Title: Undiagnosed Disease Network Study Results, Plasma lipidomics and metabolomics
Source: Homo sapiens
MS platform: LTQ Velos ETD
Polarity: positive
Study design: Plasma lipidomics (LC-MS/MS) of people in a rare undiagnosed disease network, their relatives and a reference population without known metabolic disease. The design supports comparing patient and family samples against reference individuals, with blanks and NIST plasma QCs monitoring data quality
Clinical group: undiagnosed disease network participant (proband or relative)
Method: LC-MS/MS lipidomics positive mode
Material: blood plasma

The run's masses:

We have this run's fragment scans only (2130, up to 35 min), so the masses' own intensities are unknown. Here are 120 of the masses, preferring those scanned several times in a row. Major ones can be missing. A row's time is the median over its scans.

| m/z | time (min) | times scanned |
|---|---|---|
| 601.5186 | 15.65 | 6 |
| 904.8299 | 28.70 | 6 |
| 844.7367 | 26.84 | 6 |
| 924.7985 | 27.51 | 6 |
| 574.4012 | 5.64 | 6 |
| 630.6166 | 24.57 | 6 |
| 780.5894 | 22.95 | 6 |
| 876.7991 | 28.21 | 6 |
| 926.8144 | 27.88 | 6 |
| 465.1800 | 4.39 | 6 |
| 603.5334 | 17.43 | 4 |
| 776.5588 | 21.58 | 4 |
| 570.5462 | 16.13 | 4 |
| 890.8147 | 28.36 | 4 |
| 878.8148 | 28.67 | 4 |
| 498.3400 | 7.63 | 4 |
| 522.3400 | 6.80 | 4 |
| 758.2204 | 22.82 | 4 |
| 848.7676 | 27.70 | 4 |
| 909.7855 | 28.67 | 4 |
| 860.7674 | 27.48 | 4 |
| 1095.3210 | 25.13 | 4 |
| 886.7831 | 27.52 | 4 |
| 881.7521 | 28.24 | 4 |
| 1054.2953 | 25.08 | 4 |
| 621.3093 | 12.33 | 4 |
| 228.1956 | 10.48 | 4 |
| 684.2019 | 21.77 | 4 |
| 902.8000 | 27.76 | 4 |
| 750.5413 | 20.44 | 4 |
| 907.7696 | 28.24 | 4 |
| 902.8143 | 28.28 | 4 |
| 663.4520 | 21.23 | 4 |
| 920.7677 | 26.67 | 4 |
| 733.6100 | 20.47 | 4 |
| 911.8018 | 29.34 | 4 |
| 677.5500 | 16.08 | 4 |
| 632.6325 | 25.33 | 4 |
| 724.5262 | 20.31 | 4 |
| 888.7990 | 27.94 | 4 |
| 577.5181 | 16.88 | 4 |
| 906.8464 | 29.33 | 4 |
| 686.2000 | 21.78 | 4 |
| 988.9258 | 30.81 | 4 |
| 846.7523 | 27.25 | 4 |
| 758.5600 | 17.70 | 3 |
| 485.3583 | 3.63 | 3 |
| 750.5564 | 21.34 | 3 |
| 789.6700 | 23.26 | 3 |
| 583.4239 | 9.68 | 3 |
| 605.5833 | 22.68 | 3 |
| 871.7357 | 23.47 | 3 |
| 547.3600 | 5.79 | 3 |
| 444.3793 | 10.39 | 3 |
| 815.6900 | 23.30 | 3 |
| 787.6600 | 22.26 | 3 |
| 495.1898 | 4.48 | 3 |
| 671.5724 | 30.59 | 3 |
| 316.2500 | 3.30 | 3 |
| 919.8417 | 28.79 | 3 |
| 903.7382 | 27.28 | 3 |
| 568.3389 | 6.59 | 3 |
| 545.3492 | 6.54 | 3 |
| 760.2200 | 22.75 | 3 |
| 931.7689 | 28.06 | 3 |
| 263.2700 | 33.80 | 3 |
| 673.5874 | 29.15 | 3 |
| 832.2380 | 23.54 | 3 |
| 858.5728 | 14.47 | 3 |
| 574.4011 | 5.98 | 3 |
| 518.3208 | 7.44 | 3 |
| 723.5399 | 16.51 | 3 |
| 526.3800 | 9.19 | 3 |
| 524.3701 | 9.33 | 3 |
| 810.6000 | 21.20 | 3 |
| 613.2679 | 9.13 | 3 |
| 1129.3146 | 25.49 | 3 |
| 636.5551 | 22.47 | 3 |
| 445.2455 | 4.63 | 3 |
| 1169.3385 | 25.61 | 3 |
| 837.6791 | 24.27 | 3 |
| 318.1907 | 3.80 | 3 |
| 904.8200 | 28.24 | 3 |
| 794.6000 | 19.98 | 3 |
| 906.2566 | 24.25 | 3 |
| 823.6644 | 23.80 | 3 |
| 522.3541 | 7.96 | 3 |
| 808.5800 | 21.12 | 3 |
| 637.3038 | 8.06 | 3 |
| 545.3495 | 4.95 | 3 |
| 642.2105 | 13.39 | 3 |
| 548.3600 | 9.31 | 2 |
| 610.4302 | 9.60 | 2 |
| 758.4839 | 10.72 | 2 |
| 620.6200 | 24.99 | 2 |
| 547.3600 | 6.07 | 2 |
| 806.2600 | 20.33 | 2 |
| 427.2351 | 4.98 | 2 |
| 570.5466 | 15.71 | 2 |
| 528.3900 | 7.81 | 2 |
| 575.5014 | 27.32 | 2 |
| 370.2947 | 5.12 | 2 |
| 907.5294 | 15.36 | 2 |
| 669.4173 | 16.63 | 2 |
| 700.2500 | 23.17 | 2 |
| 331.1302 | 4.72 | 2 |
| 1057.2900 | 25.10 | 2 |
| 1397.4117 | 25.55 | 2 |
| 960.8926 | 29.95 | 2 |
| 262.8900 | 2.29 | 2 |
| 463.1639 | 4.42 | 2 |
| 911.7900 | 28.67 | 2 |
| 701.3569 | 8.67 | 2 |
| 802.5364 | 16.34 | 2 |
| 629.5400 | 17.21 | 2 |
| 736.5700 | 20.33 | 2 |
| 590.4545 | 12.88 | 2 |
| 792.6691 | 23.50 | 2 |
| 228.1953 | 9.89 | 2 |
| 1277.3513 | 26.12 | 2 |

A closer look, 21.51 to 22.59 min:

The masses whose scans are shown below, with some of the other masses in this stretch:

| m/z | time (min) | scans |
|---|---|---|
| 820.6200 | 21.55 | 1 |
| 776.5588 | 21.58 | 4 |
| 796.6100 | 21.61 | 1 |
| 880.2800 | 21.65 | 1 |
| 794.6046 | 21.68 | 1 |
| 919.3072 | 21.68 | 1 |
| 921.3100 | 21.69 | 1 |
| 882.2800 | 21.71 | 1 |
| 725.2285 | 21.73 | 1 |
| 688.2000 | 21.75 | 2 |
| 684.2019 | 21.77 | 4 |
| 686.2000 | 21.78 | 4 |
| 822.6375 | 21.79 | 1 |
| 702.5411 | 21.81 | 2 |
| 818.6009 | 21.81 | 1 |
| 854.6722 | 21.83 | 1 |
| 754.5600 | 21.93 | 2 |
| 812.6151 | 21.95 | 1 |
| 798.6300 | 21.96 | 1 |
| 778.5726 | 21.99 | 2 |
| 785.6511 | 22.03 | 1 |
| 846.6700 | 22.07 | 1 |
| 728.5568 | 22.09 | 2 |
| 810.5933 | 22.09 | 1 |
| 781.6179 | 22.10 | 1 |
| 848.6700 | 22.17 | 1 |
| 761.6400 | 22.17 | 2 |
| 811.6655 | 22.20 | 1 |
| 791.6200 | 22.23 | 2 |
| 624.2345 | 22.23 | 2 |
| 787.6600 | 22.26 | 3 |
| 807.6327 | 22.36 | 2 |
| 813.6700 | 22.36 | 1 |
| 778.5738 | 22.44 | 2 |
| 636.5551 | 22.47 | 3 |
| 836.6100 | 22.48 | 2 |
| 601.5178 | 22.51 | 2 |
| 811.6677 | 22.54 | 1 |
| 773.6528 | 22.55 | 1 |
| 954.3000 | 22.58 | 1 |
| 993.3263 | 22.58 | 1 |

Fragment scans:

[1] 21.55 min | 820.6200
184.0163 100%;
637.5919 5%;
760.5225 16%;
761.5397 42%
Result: Tentatively the lipid PC O-40:6 (C48H87NO7P, [M]+). (p = 0.53).
Peak formulas, by exact mass: 184.0163 C7H7NO3P+; 637.5919 C44H77O2+

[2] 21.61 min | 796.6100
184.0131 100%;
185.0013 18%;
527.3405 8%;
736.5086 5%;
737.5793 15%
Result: Ion formula probably C46H85NO7P+. The selected precursor is its M+2 isotope peak. (p = 0.64)

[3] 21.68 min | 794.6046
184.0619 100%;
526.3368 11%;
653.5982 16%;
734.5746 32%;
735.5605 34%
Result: Ion formula probably C46H85NO7P+. A better scan would help confirm this.

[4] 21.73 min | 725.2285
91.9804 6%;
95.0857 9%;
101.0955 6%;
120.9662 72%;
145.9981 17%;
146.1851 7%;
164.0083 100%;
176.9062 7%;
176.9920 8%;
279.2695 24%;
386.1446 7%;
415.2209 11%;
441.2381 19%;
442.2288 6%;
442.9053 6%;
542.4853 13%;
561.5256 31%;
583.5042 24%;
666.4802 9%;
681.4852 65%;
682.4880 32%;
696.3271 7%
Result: Ion formula probably C33H41O18+. A better scan would help confirm this. Some main peaks are unassigned, so the spectrum may be mixed.

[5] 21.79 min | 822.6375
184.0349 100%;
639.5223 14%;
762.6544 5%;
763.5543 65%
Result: Ion formula probably C48H89NO7P+. A better scan would help confirm this.

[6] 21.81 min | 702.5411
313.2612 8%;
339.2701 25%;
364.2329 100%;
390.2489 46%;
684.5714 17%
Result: Ion formula probably C39H77NO7P+. A better scan would help confirm this.

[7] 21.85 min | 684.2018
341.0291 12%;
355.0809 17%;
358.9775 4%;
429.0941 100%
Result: Likely siloxane background ion. A better scan would help confirm this. (p = 0.93)

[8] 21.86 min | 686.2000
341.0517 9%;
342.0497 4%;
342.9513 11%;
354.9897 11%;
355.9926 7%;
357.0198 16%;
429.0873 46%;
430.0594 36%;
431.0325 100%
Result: Likely siloxane background ion. A better scan would help confirm this. (p = 0.93)

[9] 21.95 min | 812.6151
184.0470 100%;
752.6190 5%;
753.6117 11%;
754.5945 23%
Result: Ion formula C46H87NO8P+; adduct and structure open. A better scan would help confirm this. Some main peaks are unassigned, so the spectrum may be mixed.

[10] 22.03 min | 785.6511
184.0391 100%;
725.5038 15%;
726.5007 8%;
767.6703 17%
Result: Likely formula C45H89N2O6P ([M+H]+, ion C45H90N2O6P+). A better scan would help confirm this. (p = 0.76).
Peak formulas, by exact mass: 184.0391 C11H6NO2+

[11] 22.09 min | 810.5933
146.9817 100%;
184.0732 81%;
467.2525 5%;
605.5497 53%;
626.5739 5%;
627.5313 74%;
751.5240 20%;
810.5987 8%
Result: Ion formula probably C44H86NNaO8P+. A better scan would help confirm this. (p = 0.83).
Peak formulas, by exact mass: 146.9817 C2H5NaO4P+; 467.2525 C23H41NaO6P+; 627.5313 C39H72NaO4+; 751.5240 C41H77NaO8P+ (C3H9N lost); 810.5987 C44H86NNaO8P+ (precursor)

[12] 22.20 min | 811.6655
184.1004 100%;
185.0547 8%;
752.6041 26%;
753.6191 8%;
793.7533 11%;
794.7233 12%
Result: Likely the lipid SM 42:3;O2 (C47H91N2O6P, [M+H]+). A better scan would help confirm this. (p = 0.76).
Peak formulas, by exact mass: 752.6041 C45H85O6P+•

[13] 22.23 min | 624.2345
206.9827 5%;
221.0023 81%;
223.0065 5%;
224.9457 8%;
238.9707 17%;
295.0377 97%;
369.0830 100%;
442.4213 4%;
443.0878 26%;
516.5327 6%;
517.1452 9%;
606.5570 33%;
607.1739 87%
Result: Likely siloxane background ion. A better scan would help confirm this. (p = 0.93)

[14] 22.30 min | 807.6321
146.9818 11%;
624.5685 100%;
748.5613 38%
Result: Tentatively the lipid SM 40:2;O2 (C45H89N2O6P, [M+Na]+). (p = 0.51).
Peak formulas, by exact mass: 146.9818 C2H5NaO4P+; 748.5613 C42H80NNaO6P+ (C3H9N lost)

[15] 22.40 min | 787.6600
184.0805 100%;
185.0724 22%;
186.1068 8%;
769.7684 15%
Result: Ion formula probably C45H90N2O6P+. The selected precursor is its M+2 isotope peak.

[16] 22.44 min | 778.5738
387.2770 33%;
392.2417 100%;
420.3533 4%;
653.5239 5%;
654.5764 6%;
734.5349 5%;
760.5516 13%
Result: Ion formula probably C45H81NO7P+. A better scan would help confirm this.

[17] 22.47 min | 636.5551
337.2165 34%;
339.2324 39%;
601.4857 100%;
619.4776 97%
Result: Ion formula C39H74NO5+; adduct and structure open. A better scan would help confirm this. Some main peaks are unassigned, so the spectrum may be mixed.

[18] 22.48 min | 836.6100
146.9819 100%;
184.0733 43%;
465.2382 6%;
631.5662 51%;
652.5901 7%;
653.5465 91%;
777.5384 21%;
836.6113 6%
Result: Tentatively the lipid PC 38:2 (C46H88NO8P, [M+Na]+). This ion alone may not settle the call. (p = 0.56).
Peak formulas, by exact mass: 146.9819 C2H5NaO4P+; 465.2382 C23H39NaO6P+; 777.5384 C43H79NaO8P+ (C3H9N lost); 836.6113 C46H88NNaO8P+ (precursor)

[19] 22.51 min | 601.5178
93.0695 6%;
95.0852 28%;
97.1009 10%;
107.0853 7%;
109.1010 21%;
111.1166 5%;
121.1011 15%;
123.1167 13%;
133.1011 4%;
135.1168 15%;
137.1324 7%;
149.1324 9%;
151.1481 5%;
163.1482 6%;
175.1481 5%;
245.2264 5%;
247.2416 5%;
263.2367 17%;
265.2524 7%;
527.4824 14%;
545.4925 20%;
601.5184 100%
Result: Ion formula probably C39H69O4+. (p = 0.85).
Peak formulas, by exact mass: 93.0695 C7H9+; 95.0852 C7H11+; 97.1009 C7H13+; 107.0853 C8H11+; 109.1010 C8H13+; 111.1166 C8H15+; 121.1011 C9H13+; 123.1167 C9H15+; 133.1011 C10H13+; 135.1168 C10H15+; 137.1324 C10H17+; 149.1324 C11H17+; 151.1481 C11H19+; 163.1482 C12H19+; 175.1481 C13H19+; 245.2264 C18H29+; 247.2416 C18H31+; 263.2367 C18H31O+; 265.2524 C18H33O+; 527.4824 C36H63O2+ (C3H6O2 lost); 545.4925 C36H65O3+ (C3H4O lost); 601.5184 C39H69O4+ (precursor)

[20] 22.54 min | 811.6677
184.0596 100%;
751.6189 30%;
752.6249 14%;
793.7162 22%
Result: Ion formula probably C47H92N2O6P+.

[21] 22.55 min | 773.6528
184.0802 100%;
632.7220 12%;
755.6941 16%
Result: Ion formula C44H90N2O6P+; adduct and structure open. A better scan would help confirm this.

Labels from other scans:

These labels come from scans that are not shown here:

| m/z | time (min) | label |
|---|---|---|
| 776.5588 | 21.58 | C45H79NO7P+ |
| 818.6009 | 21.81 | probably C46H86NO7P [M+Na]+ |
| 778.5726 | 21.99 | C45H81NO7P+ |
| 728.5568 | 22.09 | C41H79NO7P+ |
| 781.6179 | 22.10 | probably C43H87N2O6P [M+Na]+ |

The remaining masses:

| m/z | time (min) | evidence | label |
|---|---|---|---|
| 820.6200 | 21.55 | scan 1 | tentatively PC O-40:6, C48H87NO7P [M]+ |
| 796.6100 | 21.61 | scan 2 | perhaps an isotope peak of C46H85NO7P+ |
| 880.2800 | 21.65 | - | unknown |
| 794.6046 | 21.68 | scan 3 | tentatively C46H85NO7P+ |
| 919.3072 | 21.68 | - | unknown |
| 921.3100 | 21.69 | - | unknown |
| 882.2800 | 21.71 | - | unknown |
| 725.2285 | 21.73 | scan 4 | tentatively C33H41O18+ (the spectrum may be mixed) |
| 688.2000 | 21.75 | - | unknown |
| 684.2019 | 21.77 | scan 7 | probably a siloxane background ion |
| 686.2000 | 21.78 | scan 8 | probably a siloxane background ion |
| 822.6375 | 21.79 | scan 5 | tentatively C48H89NO7P+ |
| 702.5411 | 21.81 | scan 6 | tentatively C39H77NO7P+ |
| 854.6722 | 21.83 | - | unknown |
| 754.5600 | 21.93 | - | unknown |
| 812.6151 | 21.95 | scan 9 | probably C46H87NO8P+ (the spectrum may be mixed) |
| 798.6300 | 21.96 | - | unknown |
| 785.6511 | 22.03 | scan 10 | probably C45H89N2O6P [M+H]+ |
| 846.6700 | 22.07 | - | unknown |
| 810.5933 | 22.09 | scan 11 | tentatively C44H86NNaO8P+ |
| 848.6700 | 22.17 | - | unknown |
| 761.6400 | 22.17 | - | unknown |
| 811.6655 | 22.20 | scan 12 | likely SM 42:3;O2, C47H91N2O6P [M+H]+ |
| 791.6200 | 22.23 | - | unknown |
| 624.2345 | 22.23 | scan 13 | probably a siloxane background ion |
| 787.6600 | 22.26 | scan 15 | perhaps an isotope peak of C45H90N2O6P+ |
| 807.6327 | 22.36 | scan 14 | tentatively SM 40:2;O2, C45H89N2O6P [M+Na]+ |
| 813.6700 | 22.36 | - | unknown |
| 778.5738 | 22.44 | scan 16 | tentatively C45H81NO7P+ |
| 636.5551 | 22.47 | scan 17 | probably C39H74NO5+ (the spectrum may be mixed) |
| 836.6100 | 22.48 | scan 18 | tentatively PC 38:2, C46H88NO8P [M+Na]+ |
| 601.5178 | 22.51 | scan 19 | tentatively C39H69O4+ |
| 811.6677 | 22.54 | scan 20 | tentatively C47H92N2O6P+ |
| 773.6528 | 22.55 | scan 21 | probably C44H90N2O6P+ |
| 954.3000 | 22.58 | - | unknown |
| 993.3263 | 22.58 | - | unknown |